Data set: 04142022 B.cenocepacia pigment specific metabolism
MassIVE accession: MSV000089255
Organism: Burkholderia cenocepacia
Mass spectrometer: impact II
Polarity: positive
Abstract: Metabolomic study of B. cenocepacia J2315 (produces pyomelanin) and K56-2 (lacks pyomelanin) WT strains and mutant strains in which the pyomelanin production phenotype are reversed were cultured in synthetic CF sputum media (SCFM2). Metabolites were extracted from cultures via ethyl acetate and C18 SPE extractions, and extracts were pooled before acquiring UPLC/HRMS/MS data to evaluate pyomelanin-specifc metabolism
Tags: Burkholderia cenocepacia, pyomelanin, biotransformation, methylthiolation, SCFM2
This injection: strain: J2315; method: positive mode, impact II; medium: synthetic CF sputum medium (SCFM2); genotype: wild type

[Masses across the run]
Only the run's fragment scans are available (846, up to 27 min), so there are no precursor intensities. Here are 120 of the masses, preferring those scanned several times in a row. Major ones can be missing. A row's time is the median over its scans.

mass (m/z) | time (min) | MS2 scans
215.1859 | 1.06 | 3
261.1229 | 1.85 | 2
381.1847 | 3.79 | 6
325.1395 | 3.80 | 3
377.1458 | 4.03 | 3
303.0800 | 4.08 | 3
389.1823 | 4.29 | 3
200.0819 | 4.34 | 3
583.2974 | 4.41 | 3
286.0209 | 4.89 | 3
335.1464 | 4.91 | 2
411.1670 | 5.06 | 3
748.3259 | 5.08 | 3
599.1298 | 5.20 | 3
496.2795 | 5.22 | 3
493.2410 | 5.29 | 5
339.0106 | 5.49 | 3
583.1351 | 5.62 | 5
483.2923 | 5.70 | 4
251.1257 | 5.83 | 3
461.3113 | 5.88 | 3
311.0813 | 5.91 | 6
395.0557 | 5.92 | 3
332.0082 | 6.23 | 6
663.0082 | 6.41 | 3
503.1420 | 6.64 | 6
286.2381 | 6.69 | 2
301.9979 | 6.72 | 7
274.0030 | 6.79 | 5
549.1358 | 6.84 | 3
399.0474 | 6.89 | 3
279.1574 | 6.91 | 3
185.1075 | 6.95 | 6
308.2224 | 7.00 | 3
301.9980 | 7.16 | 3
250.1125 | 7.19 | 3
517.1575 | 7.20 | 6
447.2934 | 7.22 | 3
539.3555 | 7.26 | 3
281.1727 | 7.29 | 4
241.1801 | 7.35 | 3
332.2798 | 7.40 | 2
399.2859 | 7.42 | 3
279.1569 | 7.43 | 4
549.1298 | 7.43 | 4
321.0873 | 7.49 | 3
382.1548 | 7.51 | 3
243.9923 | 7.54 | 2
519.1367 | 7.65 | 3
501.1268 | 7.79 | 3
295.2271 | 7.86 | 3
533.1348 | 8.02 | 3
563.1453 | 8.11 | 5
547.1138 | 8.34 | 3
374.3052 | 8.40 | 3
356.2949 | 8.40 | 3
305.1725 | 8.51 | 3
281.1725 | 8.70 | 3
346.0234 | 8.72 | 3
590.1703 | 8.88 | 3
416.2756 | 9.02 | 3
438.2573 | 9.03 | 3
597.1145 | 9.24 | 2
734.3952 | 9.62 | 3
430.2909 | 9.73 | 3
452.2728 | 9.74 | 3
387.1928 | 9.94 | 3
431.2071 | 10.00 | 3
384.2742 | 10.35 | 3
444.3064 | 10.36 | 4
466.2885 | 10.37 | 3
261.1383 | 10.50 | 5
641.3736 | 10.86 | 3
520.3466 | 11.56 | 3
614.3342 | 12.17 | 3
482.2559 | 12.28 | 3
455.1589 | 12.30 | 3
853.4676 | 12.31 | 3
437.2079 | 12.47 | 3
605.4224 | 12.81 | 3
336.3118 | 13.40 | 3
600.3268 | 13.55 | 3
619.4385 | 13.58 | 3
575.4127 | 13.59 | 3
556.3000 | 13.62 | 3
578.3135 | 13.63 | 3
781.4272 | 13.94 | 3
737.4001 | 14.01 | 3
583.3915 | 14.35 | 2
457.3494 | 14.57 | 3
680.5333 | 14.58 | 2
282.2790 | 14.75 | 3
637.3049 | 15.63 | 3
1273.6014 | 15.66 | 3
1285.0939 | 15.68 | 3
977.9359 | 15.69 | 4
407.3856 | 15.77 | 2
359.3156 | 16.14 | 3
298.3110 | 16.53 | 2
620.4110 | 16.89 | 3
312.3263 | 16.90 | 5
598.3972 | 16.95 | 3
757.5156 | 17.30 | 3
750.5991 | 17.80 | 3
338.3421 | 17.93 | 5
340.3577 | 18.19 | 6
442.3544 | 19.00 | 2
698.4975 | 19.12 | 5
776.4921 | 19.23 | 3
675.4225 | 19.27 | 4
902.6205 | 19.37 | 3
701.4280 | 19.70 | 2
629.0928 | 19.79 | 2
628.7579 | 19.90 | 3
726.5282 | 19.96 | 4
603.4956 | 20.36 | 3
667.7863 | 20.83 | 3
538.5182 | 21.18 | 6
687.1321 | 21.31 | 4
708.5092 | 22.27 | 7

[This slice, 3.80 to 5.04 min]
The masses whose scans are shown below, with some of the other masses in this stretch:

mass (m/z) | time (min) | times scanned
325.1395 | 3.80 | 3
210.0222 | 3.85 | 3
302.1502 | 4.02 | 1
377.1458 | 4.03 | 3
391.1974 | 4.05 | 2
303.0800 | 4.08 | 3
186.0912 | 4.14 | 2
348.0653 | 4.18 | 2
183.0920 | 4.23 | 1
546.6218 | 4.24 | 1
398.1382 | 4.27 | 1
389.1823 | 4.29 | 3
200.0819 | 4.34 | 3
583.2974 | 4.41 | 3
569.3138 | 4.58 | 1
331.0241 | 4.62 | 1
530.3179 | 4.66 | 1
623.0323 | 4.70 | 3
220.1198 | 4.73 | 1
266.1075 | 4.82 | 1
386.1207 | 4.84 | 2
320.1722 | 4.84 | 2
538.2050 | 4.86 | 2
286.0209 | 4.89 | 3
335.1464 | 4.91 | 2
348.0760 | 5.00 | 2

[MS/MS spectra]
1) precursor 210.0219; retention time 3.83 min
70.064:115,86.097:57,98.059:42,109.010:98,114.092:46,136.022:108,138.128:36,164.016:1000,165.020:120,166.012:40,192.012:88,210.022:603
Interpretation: Ion C9H8NO3S+, likely [M+H]+ of C9H7NO3S; structure open. Estimated probability 0.99.
Assigned peaks:
  m/z 210.022 C9H8NO3S+ precursor
  m/z 192.012 C9H6NO2S+ (loss of H2O)
  m/z 164.016 C8H6NOS+ (loss of CH2O2)
  m/z 109.010 C6H5S+
Possible structures for C9H7NO3S [M+H]+ (probability):
  2-(2-oxo-1,3-benzothiazol-3-yl)acetic acid, O=C(O)Cn1c(=O)sc2ccccc21 (0.09)
  2-(2-thiophen-2-yl-1,3-oxazol-4-yl)acetic acid, O=C(O)Cc1coc(-c2cccs2)n1 (0.09)
  none of these (0.82)

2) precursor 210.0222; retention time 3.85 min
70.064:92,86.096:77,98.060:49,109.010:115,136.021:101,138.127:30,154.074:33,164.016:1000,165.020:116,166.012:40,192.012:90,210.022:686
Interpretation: Ion C9H8NO3S+, likely [M+H]+ of C9H7NO3S; structure open. Estimated probability 1.00.
Assigned peaks:
  m/z 210.022 C9H8NO3S+ precursor
  m/z 192.012 C9H6NO2S+ (loss of H2O)
  m/z 164.016 C8H6NOS+ (loss of CH2O2)
  m/z 136.021 C7H6NS+ (loss of C2H2O3)
  m/z 109.010 C6H5S+
Possible structures for C9H7NO3S [M+H]+ (probability):
  2-(2-oxo-1,3-benzothiazol-3-yl)acetic acid, O=C(O)Cn1c(=O)sc2ccccc21 (0.09)
  2-(2-thiophen-2-yl-1,3-oxazol-4-yl)acetic acid, O=C(O)Cc1coc(-c2cccs2)n1 (0.09)
  none of these (0.82)

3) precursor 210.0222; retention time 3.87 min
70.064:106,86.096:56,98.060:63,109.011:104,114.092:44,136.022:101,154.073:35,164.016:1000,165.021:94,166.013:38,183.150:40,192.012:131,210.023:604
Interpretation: Ion C9H8NO3S+, likely [M+H]+ of C9H7NO3S; structure open. Estimated probability 0.99.
Assigned peaks:
  m/z 210.023 C9H8NO3S+ precursor
  m/z 192.012 C9H6NO2S+ (loss of H2O)
  m/z 164.016 C8H6NOS+ (loss of CH2O2)
  m/z 136.022 C7H6NS+ (loss of C2H2O3)
  m/z 109.011 C6H5S+
Possible structures for C9H7NO3S [M+H]+ (probability):
  2-(2-oxo-1,3-benzothiazol-3-yl)acetic acid, O=C(O)Cn1c(=O)sc2ccccc21 (0.09)
  2-(2-thiophen-2-yl-1,3-oxazol-4-yl)acetic acid, O=C(O)Cc1coc(-c2cccs2)n1 (0.09)
  none of these (0.82)

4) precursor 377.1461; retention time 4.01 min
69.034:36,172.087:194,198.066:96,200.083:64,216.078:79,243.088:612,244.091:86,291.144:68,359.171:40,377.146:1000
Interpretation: Level 2: Riboflavin | C17H20N4O6 | [M+H]+ | Cc1cc2nc3c(=O)[nH]c(=O)nc-3n(CC(O)C(O)C(O)CO)c2cc1C.
Assigned peaks:
  m/z 377.146 C17H21N4O6+ precursor
  m/z 243.088 C12H11N4O2+ (*n1c2nc(=O)[nH]c(=O)c-2nc2cc(C)c(C)cc21)
  m/z 216.078 C13H12O3+•
  m/z 200.083 C13H12O2+•
  m/z 198.066 C11H8N3O+
  m/z 172.087 C10H10N3+
  m/z 69.034 C4H5O+

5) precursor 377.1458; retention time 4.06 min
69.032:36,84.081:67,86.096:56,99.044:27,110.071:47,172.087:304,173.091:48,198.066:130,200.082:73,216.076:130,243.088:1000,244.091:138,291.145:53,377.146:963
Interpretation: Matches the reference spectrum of Riboflavin. Formula C17H20N4O6, ion [M+H]+, structure OC(C(O)CO)C(O)Cn1c2nc(=O)[nH]c(=O)c-2nc2cc(C)c(C)cc21. A positional isomer or stereoisomer could give the same spectrum.
Assigned peaks:
  m/z 377.146 C17H21N4O6+ precursor
  m/z 216.076 C11H10N3O2+
  m/z 198.066 C11H8N3O+
  m/z 172.087 C10H10N3+
  m/z 99.044 C5H7O2+

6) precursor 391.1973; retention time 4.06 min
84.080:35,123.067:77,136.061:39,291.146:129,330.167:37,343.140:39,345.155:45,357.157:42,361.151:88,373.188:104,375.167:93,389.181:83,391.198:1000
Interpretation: Ion C19H27N4O5+, likely [M+H]+ of C19H26N4O5; structure open. Estimated probability 0.86.
Assigned peaks:
  m/z 391.198 C19H27N4O5+ precursor
  m/z 375.167 C18H23N4O5+ (loss of CH4)
  m/z 373.188 C19H25N4O4+ (loss of H2O)
  m/z 361.151 C17H21N4O5+ (loss of C2H6)
  m/z 345.155 C17H21N4O4+ (loss of C2H6O)
  m/z 343.140 C17H19N4O4+
  m/z 123.067 C5H7N4+
  m/z 84.080 C5H10N+
Possible structures for C19H26N4O5 [M+H]+ (probability):
  COc1cc2c(N(C)C)nc(N3CCC(C(=O)O)CC3)nc2c(OC)c1OC (0.06)
  COc1cc(Cc2cnc(NCCCCC(=O)O)nc2N)cc(OC)c1OC (in silico) (0.04)
  COc1cc(Cc2cnc(N)nc2N)cc(OCCCCCC(=O)O)c1OC (0.03)
  none of these (0.87)

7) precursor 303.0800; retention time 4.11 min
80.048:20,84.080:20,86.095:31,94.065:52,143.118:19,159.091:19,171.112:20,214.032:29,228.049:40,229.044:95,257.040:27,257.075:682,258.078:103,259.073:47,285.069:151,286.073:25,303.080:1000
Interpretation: Ion C15H15N2O3S+, likely [M+H]+ of C15H14N2O3S; structure open. Estimated probability 0.82.
Assigned peaks:
  m/z 303.080 C15H15N2O3S+ precursor
  m/z 285.069 C15H13N2O2S+ (loss of H2O)
  m/z 257.075 C14H13N2OS+ (loss of CH2O2)
  m/z 229.044 C12H9N2OS+ (loss of C3H6O2)
  m/z 214.032 C12H8NOS+ (loss of C3H7NO2)
  m/z 94.065 C6H8N+

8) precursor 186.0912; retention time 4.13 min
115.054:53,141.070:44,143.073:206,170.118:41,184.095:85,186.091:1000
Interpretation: Ion C12H12NO+, likely [M+H]+ of C12H11NO; structure open. Estimated probability 0.76.
Assigned peaks:
  m/z 186.091 C12H12NO+ precursor
  m/z 143.073 C10H9N+•
  m/z 141.070 C11H9+ (loss of CH3NO)
  m/z 115.054 C9H7+ (loss of C3H5NO)
Possible structures for C12H11NO [M+H]+ (probability):
  Pirfenidone, Cc1ccc(=O)n(-c2ccccc2)c1 (0.13)
  none of these (0.87)

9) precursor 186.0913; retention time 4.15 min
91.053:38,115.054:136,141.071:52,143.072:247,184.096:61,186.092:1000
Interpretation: Ion C12H12NO+, likely [M+H]+ of C12H11NO; structure open. Estimated probability 0.71.
Assigned peaks:
  m/z 186.092 C12H12NO+ precursor
  m/z 143.072 C10H9N+•
  m/z 115.054 C9H7+ (loss of C3H5NO)
  m/z 91.053 C7H7+ (loss of C5H5NO)

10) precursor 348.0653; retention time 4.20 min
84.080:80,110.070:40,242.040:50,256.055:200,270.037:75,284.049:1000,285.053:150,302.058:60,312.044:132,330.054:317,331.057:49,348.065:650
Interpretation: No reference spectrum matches. Formula: undetermined. Neutral losses: H2O to 330.054, 2 H2O to 312.044, CH2O2 + H2O to 284.049. By mass alone: 84.080 C5H10N+.

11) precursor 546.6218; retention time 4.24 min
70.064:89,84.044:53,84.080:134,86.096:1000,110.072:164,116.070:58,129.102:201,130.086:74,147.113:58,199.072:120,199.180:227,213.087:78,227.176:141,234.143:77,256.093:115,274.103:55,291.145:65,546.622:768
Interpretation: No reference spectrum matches. Formula: undetermined. By mass alone: 130.086 C6H12NO2+, 129.102 C6H13N2O+, 116.070 C5H10NO2+, 86.096 C5H12N+, 84.080 C5H10N+, 84.044 C4H6NO+. Possible markers: 86.096 (leucine or isoleucine immonium).

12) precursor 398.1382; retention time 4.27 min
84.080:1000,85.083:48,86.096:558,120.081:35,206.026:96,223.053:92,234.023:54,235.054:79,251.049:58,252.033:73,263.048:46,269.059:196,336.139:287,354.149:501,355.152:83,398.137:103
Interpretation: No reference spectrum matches. Ranked ion formulas (unconfirmed): C17H24N3O6S+ 0.38. Neutral losses: CO2 to 354.149. By mass alone: 86.096 C5H12N+, 84.080 C5H10N+. Possible markers: 86.096 (leucine or isoleucine immonium), 84.080 (lysine or pipecolate immonium).

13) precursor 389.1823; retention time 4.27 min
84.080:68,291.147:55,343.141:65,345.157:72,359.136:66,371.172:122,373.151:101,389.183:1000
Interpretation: Level 4: C22H23F3N2O | [M+H]+.
Assigned peaks:
  m/z 389.183 C22H24F3N2O+ precursor
  m/z 373.151 C21H20F3N2O+ (loss of CH4)
  m/z 371.172 C22H22F3N2+ (loss of H2O)
  m/z 359.136 C20H18F3N2O+ (loss of C2H6)
  m/z 345.157 C20H20F3N2+ (loss of C2H4O)
  m/z 343.141 C20H18F3N2+ (loss of C2H6O)
  m/z 291.147 C19H19N2O+ (loss of C3H5F3)
  m/z 84.080 C5H10N+

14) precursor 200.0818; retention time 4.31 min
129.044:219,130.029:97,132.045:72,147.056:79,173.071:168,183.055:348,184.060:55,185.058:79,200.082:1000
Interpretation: Ion C11H10N3O+, likely [M+H]+ of C11H9N3O; structure open. Estimated probability 0.83.
Assigned peaks:
  m/z 200.082 C11H10N3O+ precursor
  m/z 183.055 C11H7N2O+ (loss of NH3)
  m/z 173.071 C10H9N2O+ (loss of HCN)
  m/z 132.045 C8H6NO+ (loss of C3H4N2)
  m/z 129.044 C8H5N2+ (loss of C3H5NO)

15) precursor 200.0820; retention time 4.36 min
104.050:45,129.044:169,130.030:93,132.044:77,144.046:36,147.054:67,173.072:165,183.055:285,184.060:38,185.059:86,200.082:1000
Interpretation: Ion C11H10N3O+, likely [M+H]+ of C11H9N3O; structure open. Estimated probability 0.83.
Assigned peaks:
  m/z 200.082 C11H10N3O+ precursor
  m/z 183.055 C11H7N2O+ (loss of NH3)
  m/z 147.054 C8H7N2O+ (loss of C3H3N)
  m/z 132.044 C8H6NO+ (loss of C3H4N2)
  m/z 129.044 C8H5N2+ (loss of C3H5NO)
  m/z 104.050 C7H6N+ (loss of C4H4N2O)

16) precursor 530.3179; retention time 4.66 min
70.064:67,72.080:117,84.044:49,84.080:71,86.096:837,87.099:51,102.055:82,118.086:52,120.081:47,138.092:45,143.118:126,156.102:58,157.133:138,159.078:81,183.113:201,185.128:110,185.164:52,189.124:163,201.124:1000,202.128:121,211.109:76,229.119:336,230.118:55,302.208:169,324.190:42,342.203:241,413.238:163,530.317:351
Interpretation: Ion C24H44N5O8+, likely [M+H]+ of C24H43N5O8; structure open. Estimated probability 0.89.
Assigned peaks:
  m/z 530.317 C24H44N5O8+ precursor
  m/z 413.238 C19H33N4O6+
  m/z 324.190 C16H26N3O4+
  m/z 229.119 C10H17N2O4+
  m/z 201.124 C9H17N2O3+
  m/z 189.124 C8H17N2O3+
  m/z 185.164 C10H21N2O+
  m/z 185.128 C9H17N2O2+
  m/z 183.113 C9H15N2O2+
  m/z 157.133 C8H17N2O+
  m/z 156.102 C8H14NO2+
  m/z 143.118 C7H15N2O+
  m/z 138.092 C8H12NO+
  m/z 120.081 C8H10N+
  m/z 118.086 C5H12NO2+
  m/z 102.055 C4H8NO2+
  m/z 86.096 C5H12N+
  m/z 84.080 C5H10N+
  m/z 84.044 C4H6NO+
  m/z 72.080 C4H10N+
  m/z 70.064 C4H8N+

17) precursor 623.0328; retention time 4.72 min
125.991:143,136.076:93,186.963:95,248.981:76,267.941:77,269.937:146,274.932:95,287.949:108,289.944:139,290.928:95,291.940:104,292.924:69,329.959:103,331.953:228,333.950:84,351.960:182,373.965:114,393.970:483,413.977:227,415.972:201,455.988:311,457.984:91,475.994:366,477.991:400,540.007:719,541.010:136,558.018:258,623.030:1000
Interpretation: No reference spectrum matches. Formula: undetermined. By mass alone: 136.076 C8H10NO+.

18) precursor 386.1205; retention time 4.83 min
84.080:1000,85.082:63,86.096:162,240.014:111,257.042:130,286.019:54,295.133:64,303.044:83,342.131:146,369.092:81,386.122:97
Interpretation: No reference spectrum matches. Ranked ion formulas (unconfirmed): C16H24N3O4S2+ 0.60. If C16H24N3O4S2+: assigned product ions: 369.092 C16H21N2O4S2+, 342.131 C15H24N3O2S2+, 303.044 C11H15N2O4S2+, 286.019 C11H12NO4S2+, 257.042 C10H13N2O2S2+, 240.014 C10H10NO2S2+, 86.096 C5H12N+, 84.080 C5H10N+. Neutral losses: CO2 to 342.131.

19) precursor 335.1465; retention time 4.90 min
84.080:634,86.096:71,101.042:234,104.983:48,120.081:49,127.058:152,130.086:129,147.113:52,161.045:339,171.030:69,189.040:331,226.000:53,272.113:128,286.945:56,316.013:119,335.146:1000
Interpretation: Likely Lipoyllysine, NC(CCCCNC(=O)CCCCC1CCSS1)C(=O)O (C14H26N2O3S2, [M+H]+). Estimated probability 0.71. Likely class: Dithiolanes.
Assigned peaks:
  m/z 335.146 C14H27N2O3S2+ precursor
  m/z 272.113 C13H22NOS2+ (loss of CH5NO2)
  m/z 189.040 C8H13OS2+ (*C(=O)CCCCC1CCSS1)
  m/z 171.030 C8H11S2+
  m/z 161.045 C7H13S2+ (*CCCCC1CCSS1)
  m/z 130.086 C6H12NO2+ (*CCCCC(N)C(=O)O)
  m/z 127.058 C7H11S+
  m/z 120.081 C8H10N+
  m/z 104.983 C3H5S2+
  m/z 101.042 C5H9S+
  m/z 86.096 C5H12N+
  m/z 84.080 C5H10N+
Possible structures for C14H26N2O3S2 [M+H]+ (probability):
  Lipoyllysine, NC(CCCCNC(=O)CCCCC1CCSS1)C(=O)O (0.71)
  6-amino-2-[5-(dithiolan-3-yl)pentanoylamino]hexanoic acid, NCCCCC(NC(=O)CCCCC1CCSS1)C(=O)O (0.04)
  none of these (0.25)

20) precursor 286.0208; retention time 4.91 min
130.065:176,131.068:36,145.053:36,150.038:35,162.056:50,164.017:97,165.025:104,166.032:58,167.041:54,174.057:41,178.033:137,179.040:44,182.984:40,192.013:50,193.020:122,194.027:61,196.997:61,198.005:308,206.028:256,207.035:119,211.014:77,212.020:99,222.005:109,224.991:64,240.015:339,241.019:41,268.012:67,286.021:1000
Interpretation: Ion C11H12NO4S2+, likely [M+H]+ of C11H11NO4S2; structure open. Estimated probability 0.83.
Assigned peaks:
  m/z 286.021 C11H12NO4S2+ precursor
  m/z 240.015 C10H10NO2S2+ (loss of CH2O2)
  m/z 224.991 C9H7NO2S2+•
  m/z 222.005 C10H8NOS2+ (loss of CH2O2 + H2O)
  m/z 212.020 C9H10NOS2+ (loss of C2H2O3)
  m/z 207.035 C10H9NO2S+•
  m/z 206.028 C10H8NO2S+ (loss of CH4O2S)
  m/z 198.005 C8H8NOS2+ (loss of C3H4O3)
  m/z 196.997 C8H7NOS2+•
  m/z 194.027 C9H8NO2S+ (loss of C2H4O2S)
  m/z 193.020 C9H7NO2S+•
  m/z 179.040 C9H9NOS+•
  m/z 166.032 C8H8NOS+
  m/z 164.017 C8H6NOS+
  m/z 145.053 C9H7NO+•
  m/z 130.065 C9H8N+

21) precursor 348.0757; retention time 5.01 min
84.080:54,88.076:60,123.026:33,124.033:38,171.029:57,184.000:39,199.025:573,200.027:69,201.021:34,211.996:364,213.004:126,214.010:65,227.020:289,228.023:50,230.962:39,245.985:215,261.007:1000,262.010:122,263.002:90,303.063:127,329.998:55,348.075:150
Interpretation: Best ion formula, uncertain: C14H22NO3S3+. Estimated probability 0.87.
Assigned peaks:
  m/z 348.075 C14H22NO3S3+ precursor
  m/z 263.002 C13H11S3+
  m/z 261.007 C10H13O2S3+ (loss of C4H9NO)
  m/z 227.020 C10H11O2S2+
  m/z 213.004 C9H9O2S2+
  m/z 211.996 C9H8O2S2+•
  m/z 199.025 C9H11OS2+
  m/z 171.029 C8H11S2+
  m/z 88.076 C4H10NO+
  m/z 84.080 C5H10N+

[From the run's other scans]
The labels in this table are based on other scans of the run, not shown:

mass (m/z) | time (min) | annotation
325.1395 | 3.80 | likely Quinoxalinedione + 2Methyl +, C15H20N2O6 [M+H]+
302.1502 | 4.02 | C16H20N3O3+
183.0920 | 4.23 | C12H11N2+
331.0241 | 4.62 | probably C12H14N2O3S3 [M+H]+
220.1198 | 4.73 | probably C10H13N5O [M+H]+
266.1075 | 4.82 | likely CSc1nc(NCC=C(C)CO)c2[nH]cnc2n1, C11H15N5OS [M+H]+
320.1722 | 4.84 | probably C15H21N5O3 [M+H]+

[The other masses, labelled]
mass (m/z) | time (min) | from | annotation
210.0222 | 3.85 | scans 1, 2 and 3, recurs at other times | probably C9H7NO3S [M+H]+ (perhaps background, or a peak's tail)
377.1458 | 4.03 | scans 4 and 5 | putatively Riboflavin, C17H20N4O6 [M+H]+
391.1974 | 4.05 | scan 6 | probably C19H26N4O5 [M+H]+
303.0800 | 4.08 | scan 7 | probably C15H14N2O3S [M+H]+
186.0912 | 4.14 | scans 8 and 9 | probably C12H11NO [M+H]+
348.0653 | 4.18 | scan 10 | not assigned
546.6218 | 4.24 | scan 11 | not assigned
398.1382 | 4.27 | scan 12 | not assigned
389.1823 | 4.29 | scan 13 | probably C22H23F3N2O [M+H]+
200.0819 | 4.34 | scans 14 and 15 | probably C11H9N3O [M+H]+
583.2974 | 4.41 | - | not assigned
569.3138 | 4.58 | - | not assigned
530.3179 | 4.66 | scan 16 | probably C24H43N5O8 [M+H]+
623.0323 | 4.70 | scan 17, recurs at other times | not assigned (perhaps background, or a peak's tail)
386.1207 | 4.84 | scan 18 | not assigned
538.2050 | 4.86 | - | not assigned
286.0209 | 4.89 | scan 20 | probably C11H11NO4S2 [M+H]+
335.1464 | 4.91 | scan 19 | likely Lipoyllysine, C14H26N2O3S2 [M+H]+
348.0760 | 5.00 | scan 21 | tentatively C14H22NO3S3+